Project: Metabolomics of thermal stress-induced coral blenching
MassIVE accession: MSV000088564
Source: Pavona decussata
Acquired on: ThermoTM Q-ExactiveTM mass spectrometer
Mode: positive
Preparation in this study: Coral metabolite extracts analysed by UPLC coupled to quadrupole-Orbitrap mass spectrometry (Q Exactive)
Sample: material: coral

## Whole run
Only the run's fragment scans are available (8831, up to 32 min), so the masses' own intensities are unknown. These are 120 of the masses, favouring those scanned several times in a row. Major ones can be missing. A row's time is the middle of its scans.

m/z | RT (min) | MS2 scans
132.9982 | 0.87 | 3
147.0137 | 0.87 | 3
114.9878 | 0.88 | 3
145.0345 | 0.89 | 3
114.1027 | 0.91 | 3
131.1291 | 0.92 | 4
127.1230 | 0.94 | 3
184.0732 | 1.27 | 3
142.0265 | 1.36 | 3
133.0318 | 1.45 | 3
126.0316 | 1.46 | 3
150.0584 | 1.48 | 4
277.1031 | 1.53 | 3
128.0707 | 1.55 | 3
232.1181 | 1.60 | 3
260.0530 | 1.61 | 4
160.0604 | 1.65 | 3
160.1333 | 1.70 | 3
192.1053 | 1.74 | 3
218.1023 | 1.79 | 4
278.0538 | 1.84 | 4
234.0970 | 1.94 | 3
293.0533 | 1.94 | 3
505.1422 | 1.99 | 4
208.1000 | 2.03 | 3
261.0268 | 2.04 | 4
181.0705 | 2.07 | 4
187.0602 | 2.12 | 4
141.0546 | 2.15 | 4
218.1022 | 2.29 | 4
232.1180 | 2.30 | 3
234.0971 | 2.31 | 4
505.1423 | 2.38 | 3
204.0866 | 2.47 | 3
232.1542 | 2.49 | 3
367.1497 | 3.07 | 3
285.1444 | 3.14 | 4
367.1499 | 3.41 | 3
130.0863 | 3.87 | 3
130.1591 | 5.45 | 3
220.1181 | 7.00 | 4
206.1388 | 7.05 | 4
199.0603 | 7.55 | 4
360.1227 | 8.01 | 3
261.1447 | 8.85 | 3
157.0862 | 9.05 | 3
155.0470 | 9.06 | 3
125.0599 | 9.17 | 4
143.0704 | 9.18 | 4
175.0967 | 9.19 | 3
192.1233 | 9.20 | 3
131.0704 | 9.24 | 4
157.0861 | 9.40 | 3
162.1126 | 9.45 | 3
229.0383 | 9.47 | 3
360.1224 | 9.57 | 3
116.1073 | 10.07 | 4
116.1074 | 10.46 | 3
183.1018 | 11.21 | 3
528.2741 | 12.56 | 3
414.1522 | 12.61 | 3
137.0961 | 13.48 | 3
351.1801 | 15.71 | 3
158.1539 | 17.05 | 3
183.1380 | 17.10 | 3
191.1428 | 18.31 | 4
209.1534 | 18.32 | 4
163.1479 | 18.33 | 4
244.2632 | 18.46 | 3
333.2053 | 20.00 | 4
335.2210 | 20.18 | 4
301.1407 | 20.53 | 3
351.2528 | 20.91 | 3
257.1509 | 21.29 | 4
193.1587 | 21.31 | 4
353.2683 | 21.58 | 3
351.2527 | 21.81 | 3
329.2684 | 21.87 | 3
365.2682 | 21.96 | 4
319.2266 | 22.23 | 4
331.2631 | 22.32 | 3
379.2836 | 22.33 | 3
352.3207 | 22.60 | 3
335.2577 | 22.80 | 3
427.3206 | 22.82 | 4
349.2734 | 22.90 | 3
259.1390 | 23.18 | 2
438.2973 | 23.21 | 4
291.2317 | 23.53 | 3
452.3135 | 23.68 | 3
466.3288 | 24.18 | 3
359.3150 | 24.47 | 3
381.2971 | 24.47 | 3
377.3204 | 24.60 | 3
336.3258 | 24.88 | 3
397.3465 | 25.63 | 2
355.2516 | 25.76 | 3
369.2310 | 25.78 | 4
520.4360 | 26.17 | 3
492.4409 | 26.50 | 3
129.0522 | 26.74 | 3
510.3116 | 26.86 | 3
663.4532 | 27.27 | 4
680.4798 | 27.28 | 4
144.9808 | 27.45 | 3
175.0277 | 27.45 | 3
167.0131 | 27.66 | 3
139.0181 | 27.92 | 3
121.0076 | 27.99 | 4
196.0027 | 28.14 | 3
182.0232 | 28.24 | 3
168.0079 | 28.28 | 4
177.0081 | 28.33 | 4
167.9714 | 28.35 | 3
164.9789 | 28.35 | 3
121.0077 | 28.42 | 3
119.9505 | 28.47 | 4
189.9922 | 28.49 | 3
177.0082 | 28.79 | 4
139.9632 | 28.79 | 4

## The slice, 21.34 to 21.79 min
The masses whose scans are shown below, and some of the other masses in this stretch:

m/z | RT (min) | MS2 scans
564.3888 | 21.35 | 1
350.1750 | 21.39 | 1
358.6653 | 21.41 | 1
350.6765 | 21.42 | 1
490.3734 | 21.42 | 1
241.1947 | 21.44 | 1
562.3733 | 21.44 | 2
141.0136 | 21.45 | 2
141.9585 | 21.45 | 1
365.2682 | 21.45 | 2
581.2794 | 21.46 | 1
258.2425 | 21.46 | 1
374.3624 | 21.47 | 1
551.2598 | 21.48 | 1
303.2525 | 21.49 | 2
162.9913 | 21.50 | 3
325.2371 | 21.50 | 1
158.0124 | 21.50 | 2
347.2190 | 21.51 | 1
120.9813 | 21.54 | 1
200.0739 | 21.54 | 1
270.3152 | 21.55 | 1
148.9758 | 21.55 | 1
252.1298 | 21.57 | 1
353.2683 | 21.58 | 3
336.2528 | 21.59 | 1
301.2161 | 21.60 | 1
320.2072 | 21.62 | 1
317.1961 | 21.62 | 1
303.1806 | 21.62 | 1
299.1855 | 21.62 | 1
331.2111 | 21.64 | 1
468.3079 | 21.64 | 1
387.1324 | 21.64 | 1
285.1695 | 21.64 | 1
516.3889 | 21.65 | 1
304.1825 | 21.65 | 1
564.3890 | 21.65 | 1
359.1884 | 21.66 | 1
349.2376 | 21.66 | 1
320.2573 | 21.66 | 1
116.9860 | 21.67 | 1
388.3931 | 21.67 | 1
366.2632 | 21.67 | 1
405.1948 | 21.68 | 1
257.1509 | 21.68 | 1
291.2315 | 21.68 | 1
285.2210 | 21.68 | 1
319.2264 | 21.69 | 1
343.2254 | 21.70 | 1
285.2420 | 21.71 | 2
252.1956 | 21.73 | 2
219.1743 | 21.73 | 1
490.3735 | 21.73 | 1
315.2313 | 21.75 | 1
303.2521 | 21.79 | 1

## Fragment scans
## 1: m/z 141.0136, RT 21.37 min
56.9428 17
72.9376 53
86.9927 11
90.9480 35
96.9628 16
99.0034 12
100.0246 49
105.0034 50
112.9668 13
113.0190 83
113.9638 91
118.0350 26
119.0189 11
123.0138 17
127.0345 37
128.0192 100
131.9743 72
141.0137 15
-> Reads as inorganic or metal-containing ion. A better scan would help confirm this. Estimated probability 0.78.

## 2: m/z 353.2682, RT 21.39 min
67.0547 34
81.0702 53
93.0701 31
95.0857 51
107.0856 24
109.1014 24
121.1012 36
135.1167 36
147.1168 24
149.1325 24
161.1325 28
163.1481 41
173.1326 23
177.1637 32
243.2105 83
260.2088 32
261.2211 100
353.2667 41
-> A weak lead: MG 18:3, C21H36O4, [M+H]+. Estimated probability 0.56.
Annotated peaks: 353.2667 C21H37O4+ (precursor); 261.2211 C18H29O+ (loss of C3H8O3); 243.2105 C18H27+; 177.1637 C13H21+ (loss of C8H16O4); 173.1326 C13H17+; 163.1481 C12H19+ (loss of C9H18O4); 161.1325 C12H17+ (loss of C9H20O4); 149.1325 C11H17+; 147.1168 C11H15+; 135.1167 C10H15+; 121.1012 C9H13+; 109.1014 C8H13+; 107.0856 C8H11+; 95.0857 C7H11+; 93.0701 C7H9+; 81.0702 C6H9+; 67.0547 C5H7+

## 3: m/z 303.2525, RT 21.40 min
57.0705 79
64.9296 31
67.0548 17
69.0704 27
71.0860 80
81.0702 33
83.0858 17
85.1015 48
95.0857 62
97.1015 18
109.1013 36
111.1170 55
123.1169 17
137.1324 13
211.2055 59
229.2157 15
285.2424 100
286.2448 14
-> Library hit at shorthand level: MG 14:0 | C17H34O4 | [M+H]+.
Annotated peaks: 285.2424 C17H33O3+ (loss of H2O); 229.2157 C14H29O2+ (loss of C3H6O2); 211.2055 C14H27O+ (loss of C3H8O3); 137.1324 C10H17+; 123.1169 C9H15+; 111.1170 C8H15+ (loss of C9H20O4); 109.1013 C8H13+; 97.1015 C7H13+; 95.0857 C7H11+; 85.1015 C6H13+; 83.0858 C6H11+; 81.0702 C6H9+; 71.0860 C5H11+; 69.0704 C5H9+; 67.0548 C5H7+; 57.0705 C4H9+

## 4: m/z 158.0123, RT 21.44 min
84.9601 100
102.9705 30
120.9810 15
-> Likely calcium adduct ion: CaC4H8NO3+. Estimated probability 0.67.

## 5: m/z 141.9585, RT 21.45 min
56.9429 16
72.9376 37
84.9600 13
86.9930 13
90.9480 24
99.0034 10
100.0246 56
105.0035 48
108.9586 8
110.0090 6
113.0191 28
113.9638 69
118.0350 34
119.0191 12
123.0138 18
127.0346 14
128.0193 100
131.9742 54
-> Likely iron adduct ion: FeC3H4NO2+. Estimated probability 0.93.

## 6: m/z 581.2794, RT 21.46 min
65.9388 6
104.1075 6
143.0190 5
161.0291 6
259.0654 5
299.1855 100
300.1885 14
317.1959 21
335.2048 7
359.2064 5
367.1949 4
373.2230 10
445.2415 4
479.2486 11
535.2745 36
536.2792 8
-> Precursor loses CH2O2 to 535.2745. By mass alone: 104.1075 C5H14NO+.

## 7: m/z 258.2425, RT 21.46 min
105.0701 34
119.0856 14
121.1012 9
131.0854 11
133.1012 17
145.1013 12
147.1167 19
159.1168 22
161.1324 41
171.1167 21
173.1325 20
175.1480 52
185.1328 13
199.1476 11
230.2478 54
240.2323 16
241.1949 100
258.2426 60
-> Tentative composition C15H32NO2+. Much of the strong signal is not assigned to this ion.

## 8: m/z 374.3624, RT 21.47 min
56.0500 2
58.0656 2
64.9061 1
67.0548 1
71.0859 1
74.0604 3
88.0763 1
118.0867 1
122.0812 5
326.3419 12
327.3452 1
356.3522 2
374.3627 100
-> [M+H]+ of C22H47NO3; a weak lead is N,N-bis(2-hydroxyethyl)octadecan-1-amine oxide, CCCCCCCCCCCCCCCCCC[N+]([O-])(CCO)CCO or something close to it. Estimated probability 0.59.
Annotated peaks: 374.3627 C22H48NO3+ (precursor); 356.3522 C22H46NO2+ (loss of H2O); 326.3419 C21H44NO+ (loss of CH4O2); 122.0812 C4H12NO3+; 118.0867 C5H12NO2+; 88.0763 C4H10NO+; 74.0604 C3H8NO+; 71.0859 C5H11+; 67.0548 C5H7+; 58.0656 C3H8N+; 56.0500 C3H6N+

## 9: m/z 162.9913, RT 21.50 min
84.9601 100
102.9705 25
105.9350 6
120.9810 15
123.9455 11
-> Reads as inorganic or metal-containing ion. Estimated probability 0.80.

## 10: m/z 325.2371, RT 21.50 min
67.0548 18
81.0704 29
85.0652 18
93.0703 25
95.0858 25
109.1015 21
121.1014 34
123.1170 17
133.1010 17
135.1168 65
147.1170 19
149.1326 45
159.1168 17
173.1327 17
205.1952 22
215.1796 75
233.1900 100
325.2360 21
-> Likely the lipid MG 16:3 (C19H32O4, [M+H]+). Estimated probability 0.86.
Annotated peaks: 325.2360 C19H33O4+ (precursor); 233.1900 C16H25O+ (loss of C3H8O3); 215.1796 C16H23+; 205.1952 C15H25+ (loss of C4H8O4); 173.1327 C13H17+; 159.1168 C12H15+; 149.1326 C11H17+ (loss of C8H16O4); 147.1170 C11H15+ (loss of C8H18O4); 135.1168 C10H15+ (loss of C9H18O4); 133.1010 C10H13+ (loss of C9H20O4); 123.1170 C9H15+; 121.1014 C9H13+; 109.1015 C8H13+; 95.0858 C7H11+; 93.0703 C7H9+; 85.0652 C5H9O+; 81.0704 C6H9+; 67.0548 C5H7+

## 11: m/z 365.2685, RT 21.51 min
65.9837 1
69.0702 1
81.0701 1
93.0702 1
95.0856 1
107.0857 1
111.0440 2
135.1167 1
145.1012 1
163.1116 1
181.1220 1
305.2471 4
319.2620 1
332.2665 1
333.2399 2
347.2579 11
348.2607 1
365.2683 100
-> The ion is C22H37O4+. Estimated probability 0.98.
Annotated peaks: 365.2683 C22H37O4+ (precursor); 347.2579 C22H35O3+ (loss of H2O); 305.2471 C20H33O2+ (loss of C2H4O2); 181.1220 C11H17O2+ (loss of C11H20O2); 163.1116 C11H15O+; 145.1012 C11H13+; 135.1167 C10H15+; 111.0440 C6H7O2+; 107.0857 C8H11+; 95.0856 C7H11+; 93.0702 C7H9+; 81.0701 C6H9+; 69.0702 C5H9+

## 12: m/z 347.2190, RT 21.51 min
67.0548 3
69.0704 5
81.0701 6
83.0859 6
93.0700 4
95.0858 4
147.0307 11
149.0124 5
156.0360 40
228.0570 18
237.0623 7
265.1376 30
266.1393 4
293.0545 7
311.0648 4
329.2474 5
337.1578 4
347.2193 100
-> Comes out with scan 10, and the two masses fit one molecule, C19H32O4, as [M+H]+ there and [M+Na]+ here. That would make the ion C19H32NaO4+.

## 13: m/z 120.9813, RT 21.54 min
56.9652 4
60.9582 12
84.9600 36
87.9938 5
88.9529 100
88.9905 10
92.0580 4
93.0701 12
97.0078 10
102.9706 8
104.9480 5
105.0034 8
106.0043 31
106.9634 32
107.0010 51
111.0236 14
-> Precursor loses 2 H2O to 84.9600.

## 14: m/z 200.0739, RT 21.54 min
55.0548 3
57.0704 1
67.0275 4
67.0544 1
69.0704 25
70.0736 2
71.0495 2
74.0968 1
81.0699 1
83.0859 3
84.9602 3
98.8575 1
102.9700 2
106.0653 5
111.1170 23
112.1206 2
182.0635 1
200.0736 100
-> By mass alone: 106.0653 C7H8N+, 83.0859 C6H11+, 74.0968 C4H12N+, 71.0495 C4H7O+, 69.0704 C5H9+, 67.0544 C5H7+, 55.0548 C4H7+.

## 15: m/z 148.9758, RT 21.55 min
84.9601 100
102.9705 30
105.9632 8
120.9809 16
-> Precursor loses CO to 120.9809, CH2O2 to 102.9705, CH2O2 + H2O to 84.9601.

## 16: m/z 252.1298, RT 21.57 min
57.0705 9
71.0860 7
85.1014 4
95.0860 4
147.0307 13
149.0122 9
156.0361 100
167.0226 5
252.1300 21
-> Unassigned.

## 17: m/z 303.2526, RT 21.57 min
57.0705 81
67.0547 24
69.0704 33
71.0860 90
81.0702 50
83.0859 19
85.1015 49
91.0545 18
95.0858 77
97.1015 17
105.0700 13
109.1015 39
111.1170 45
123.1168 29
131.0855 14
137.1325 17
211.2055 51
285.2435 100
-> [M+H]+ of C17H34O4. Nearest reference: MG 14:0; the fit is partial. The spectrum gives chain length, not branching or attachment site.
Annotated peaks: 285.2435 C17H33O3+ (loss of H2O); 211.2055 C14H27O+ (loss of C3H8O3); 137.1325 C10H17+; 123.1168 C9H15+; 111.1170 C8H15+ (loss of C9H20O4); 109.1015 C8H13+; 97.1015 C7H13+; 95.0858 C7H11+; 85.1015 C6H13+; 83.0859 C6H11+; 81.0702 C6H9+; 71.0860 C5H11+; 69.0704 C5H9+; 67.0547 C5H7+; 57.0705 C4H9+

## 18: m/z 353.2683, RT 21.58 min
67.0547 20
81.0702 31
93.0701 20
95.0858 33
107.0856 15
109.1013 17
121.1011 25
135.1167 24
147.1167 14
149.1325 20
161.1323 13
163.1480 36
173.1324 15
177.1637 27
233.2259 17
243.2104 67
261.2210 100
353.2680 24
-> The ion is C21H37O4+. Estimated probability 1.00. Class: Fatty Acyls.
Annotated peaks: 353.2680 C21H37O4+ (precursor); 261.2210 C18H29O+ (loss of C3H8O3); 243.2104 C18H27+; 233.2259 C17H29+ (loss of C4H8O4); 177.1637 C13H21+ (loss of C8H16O4); 173.1324 C13H17+; 163.1480 C12H19+ (loss of C9H18O4); 161.1323 C12H17+ (loss of C9H20O4); 149.1325 C11H17+; 147.1167 C11H15+; 135.1167 C10H15+; 121.1011 C9H13+; 109.1013 C8H13+; 107.0856 C8H11+; 95.0858 C7H11+; 93.0701 C7H9+; 81.0702 C6H9+; 67.0547 C5H7+

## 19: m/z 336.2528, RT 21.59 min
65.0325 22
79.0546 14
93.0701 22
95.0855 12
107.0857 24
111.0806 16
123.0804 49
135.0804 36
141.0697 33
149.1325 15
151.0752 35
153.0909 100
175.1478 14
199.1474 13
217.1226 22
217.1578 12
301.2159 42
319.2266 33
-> The ion is C20H34NO3+. Estimated probability 1.00.
Annotated peaks: 319.2266 C20H31O3+ (loss of NH3); 301.2159 C20H29O2+ (loss of H2O + NH3); 175.1478 C13H19+ (loss of C7H15NO3); 153.0909 C9H13O2+ (loss of C11H21NO); 151.0752 C9H11O2+ (loss of C11H23NO); 149.1325 C11H17+ (loss of C9H17NO3); 141.0697 C11H9+; 135.0804 C9H11O+; 123.0804 C8H11O+; 111.0806 C7H11O+; 107.0857 C8H11+; 95.0855 C7H11+; 93.0701 C7H9+; 79.0546 C6H7+

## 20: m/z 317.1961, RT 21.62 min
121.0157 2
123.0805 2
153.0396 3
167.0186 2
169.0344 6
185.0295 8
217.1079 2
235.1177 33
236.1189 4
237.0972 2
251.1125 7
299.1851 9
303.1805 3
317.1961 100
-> Tentative formulas, best first: C16H29O6+ 0.86. The first would be C16H28O6 as [M+H]+. Under C16H29O6+: assigned ions: 303.1805 C15H27O6+, 299.1851 C16H27O5+, 235.1177 C10H19O6+, 217.1079 C10H17O5+, 153.0396 C4H9O6+, 123.0805 C8H11O+. Precursor loses H2O to 299.1851.

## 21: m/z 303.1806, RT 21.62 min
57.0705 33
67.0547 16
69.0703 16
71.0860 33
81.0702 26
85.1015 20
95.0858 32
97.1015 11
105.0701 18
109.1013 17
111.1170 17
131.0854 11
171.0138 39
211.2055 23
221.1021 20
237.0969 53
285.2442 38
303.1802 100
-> By mass alone: 111.1170 C8H15+, 109.1013 C8H13+, 97.1015 C7H13+, 95.0858 C7H11+, 85.1015 C6H13+, 81.0702 C6H9+, 71.0860 C5H11+, 69.0703 C5H9+, 67.0547 C5H7+, 57.0705 C4H9+.

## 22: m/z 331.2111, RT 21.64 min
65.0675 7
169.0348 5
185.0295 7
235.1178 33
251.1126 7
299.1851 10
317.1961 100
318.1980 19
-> Tentative formulas, best first: C17H31O6+ 0.37.

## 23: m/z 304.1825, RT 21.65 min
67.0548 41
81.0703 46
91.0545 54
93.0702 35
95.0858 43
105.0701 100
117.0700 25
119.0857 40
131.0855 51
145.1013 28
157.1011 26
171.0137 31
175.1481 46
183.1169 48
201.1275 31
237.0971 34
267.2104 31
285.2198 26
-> Tentative formulas, best first: C19H27ClN+ 0.46. By mass alone: 157.1011 C12H13+, 145.1013 C11H13+, 131.0855 C10H11+, 119.0857 C9H11+, 117.0700 C9H9+, 105.0701 C8H9+, 95.0858 C7H11+, 93.0702 C7H9+, 91.0545 C7H7+, 81.0703 C6H9+, 67.0548 C5H7+.

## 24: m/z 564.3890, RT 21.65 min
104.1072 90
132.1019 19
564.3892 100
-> Tentative formulas, best first: C32H54NO7+ 0.88. Under C32H54NO7+: peaks explained: 132.1019 C6H14NO2+, 104.1072 C5H14NO+.

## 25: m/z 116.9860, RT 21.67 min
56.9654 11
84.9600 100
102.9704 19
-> Reads as inorganic or metal-containing ion. Estimated probability 0.80.

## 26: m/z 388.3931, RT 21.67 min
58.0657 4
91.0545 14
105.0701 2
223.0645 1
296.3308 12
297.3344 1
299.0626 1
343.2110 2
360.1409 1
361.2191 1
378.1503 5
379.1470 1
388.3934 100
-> Likely N-Benzyldimethylstearyl ammonium, CCCCCCCCCCCCCCCCCC[N+](C)(C)Cc1ccccc1 or a close isomer (C27H50N, [M]+). Estimated probability 0.85.
Annotated peaks: 388.3934 C27H50N+ (precursor); 296.3308 C20H42N+ (loss of C7H8); 105.0701 C8H9+; 91.0545 C7H7+; 58.0657 C3H8N+

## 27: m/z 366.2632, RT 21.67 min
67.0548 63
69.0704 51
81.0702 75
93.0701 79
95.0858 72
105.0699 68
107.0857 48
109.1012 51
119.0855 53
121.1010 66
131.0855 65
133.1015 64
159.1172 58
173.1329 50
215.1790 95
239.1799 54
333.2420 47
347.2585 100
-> C21H36NO4+; most likely C21H32O4 as [M+NH4]+. No structure assigned. Estimated probability 0.82.
Annotated peaks: 239.1799 C18H23+; 215.1790 C16H23+ (loss of C5H13NO4); 173.1329 C13H17+ (loss of C8H19NO4); 159.1172 C12H15+; 133.1015 C10H13+; 131.0855 C10H11+; 121.1010 C9H13+; 119.0855 C9H11+; 109.1012 C8H13+; 107.0857 C8H11+; 105.0699 C8H9+; 95.0858 C7H11+; 93.0701 C7H9+; 81.0702 C6H9+; 69.0704 C5H9+; 67.0548 C5H7+

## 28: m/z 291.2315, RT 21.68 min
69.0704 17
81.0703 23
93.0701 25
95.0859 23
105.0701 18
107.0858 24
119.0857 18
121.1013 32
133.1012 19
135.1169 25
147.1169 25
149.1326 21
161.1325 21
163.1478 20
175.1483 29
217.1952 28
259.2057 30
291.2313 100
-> The ion is C19H31O2+. Estimated probability 1.00.
Annotated peaks: 291.2313 C19H31O2+ (precursor); 259.2057 C18H27O+ (loss of CH4O); 217.1952 C16H25+ (loss of C3H6O2); 175.1483 C13H19+ (loss of C6H12O2); 163.1478 C12H19+ (loss of C7H12O2); 161.1325 C12H17+ (loss of C7H14O2); 149.1326 C11H17+ (loss of C8H14O2); 147.1169 C11H15+ (loss of C8H16O2); 135.1169 C10H15+ (loss of C9H16O2); 133.1012 C10H13+ (loss of C9H18O2); 121.1013 C9H13+ (loss of C10H18O2); 119.0857 C9H11+ (loss of C10H20O2); 107.0858 C8H11+ (loss of C11H20O2); 105.0701 C8H9+ (loss of C11H22O2); 95.0859 C7H11+ (loss of C12H20O2); 93.0701 C7H9+ (loss of C12H22O2); 81.0703 C6H9+; 69.0704 C5H9+

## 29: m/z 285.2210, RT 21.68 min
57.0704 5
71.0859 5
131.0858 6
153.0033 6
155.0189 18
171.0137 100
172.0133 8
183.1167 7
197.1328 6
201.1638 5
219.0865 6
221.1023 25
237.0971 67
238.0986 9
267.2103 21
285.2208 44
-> Tentative composition C20H29O+. Much of the strong signal is not assigned to this ion.

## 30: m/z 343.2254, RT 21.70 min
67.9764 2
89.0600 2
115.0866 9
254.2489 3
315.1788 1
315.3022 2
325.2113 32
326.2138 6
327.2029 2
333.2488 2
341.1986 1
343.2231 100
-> Tentative composition C17H31N2O5+.

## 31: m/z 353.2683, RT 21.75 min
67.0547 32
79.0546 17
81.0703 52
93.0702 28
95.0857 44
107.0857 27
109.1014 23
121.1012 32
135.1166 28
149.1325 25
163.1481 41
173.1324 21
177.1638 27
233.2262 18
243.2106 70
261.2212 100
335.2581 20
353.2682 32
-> The ion is C21H37O4+. Estimated probability 1.00.
Annotated peaks: 353.2682 C21H37O4+ (precursor); 335.2581 C21H35O3+ (loss of H2O); 261.2212 C18H29O+ (loss of C3H8O3); 243.2106 C18H27+; 233.2262 C17H29+ (loss of C4H8O4); 177.1638 C13H21+ (loss of C8H16O4); 173.1324 C13H17+; 163.1481 C12H19+ (loss of C9H18O4); 149.1325 C11H17+; 135.1166 C10H15+; 121.1012 C9H13+; 109.1014 C8H13+; 107.0857 C8H11+; 95.0857 C7H11+; 93.0702 C7H9+; 81.0703 C6H9+; 79.0546 C6H7+; 67.0547 C5H7+

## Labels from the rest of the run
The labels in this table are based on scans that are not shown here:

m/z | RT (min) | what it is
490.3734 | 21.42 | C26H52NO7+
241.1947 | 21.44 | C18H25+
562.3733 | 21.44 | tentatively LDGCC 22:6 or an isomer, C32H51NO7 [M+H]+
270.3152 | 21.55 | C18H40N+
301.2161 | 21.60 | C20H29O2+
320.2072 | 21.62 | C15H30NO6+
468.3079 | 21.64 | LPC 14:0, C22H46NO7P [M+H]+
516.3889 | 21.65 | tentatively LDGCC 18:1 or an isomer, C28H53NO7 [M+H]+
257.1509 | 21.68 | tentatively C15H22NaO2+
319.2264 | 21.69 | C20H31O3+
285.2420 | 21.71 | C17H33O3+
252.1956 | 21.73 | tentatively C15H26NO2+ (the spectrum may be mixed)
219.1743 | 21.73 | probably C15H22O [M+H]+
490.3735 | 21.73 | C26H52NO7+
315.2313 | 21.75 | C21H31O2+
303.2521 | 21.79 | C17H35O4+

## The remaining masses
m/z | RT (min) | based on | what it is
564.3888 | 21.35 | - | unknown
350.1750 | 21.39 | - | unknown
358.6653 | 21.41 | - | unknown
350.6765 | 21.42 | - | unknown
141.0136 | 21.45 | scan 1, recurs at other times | probably an inorganic or metal-containing ion (perhaps background, or a peak's tail)
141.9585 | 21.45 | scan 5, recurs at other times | probably an iron adduct ion (perhaps background, or a peak's tail)
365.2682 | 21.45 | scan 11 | C22H37O4+
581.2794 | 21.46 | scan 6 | unknown
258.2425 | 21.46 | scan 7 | tentatively C15H32NO2+ (the spectrum may be mixed)
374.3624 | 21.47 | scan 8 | tentatively N,N-bis(2-hydroxyethyl)octadecan-1-amine oxide or an isomer, C22H47NO3 [M+H]+, usually a lab contaminant
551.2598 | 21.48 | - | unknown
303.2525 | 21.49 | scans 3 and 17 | putatively MG 14:0, C17H34O4 [M+H]+
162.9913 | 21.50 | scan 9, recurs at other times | probably an inorganic or metal-containing ion (perhaps background, or a peak's tail)
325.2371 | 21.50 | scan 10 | likely MG 16:3, C19H32O4 [M+H]+
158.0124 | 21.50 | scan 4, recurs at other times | probably a calcium adduct ion (perhaps background, or a peak's tail)
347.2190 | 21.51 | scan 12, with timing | probably [M+Na]+ of the molecule that gives 325.2371 (likely MG 16:3)
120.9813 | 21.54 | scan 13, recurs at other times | unknown (perhaps background, or a peak's tail)
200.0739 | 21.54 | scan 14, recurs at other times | unknown (perhaps background, or a peak's tail)
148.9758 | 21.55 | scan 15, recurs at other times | unknown (perhaps background, or a peak's tail)
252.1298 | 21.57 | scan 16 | unknown
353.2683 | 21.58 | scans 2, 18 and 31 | tentatively MG 18:3, C21H36O4 [M+H]+
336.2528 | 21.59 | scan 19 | C20H34NO3+
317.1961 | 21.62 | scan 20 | unknown
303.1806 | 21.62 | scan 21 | unknown
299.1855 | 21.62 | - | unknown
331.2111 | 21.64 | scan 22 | unknown
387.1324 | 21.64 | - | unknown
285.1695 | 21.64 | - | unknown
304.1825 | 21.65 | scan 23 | unknown
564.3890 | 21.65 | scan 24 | unknown
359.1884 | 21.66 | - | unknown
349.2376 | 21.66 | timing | probably [M+H]+ of the molecule that gives 366.2632 (C21H32O4)
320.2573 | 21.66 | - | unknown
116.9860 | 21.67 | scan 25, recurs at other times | probably an inorganic or metal-containing ion (perhaps background, or a peak's tail)
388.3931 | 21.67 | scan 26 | likely N-Benzyldimethylstearyl ammonium or an isomer, C27H50N [M]+, usually a lab contaminant
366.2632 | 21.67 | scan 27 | probably C21H32O4 [M+NH4]+
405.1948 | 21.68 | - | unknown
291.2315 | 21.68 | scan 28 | C19H31O2+
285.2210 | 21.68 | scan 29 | tentatively C20H29O+ (the spectrum may be mixed)
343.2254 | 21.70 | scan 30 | tentatively C17H31N2O5+

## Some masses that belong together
- At 21.50 min, 2 masses probably come from one molecule, likely MG 16:3 (C19H32O4): 325.2371 [M+H]+ and 347.2190 [M+Na]+.
- At 21.67 min, 2 masses probably come from one molecule, C21H32O4: 366.2632 [M+NH4]+ and 349.2376 [M+H]+.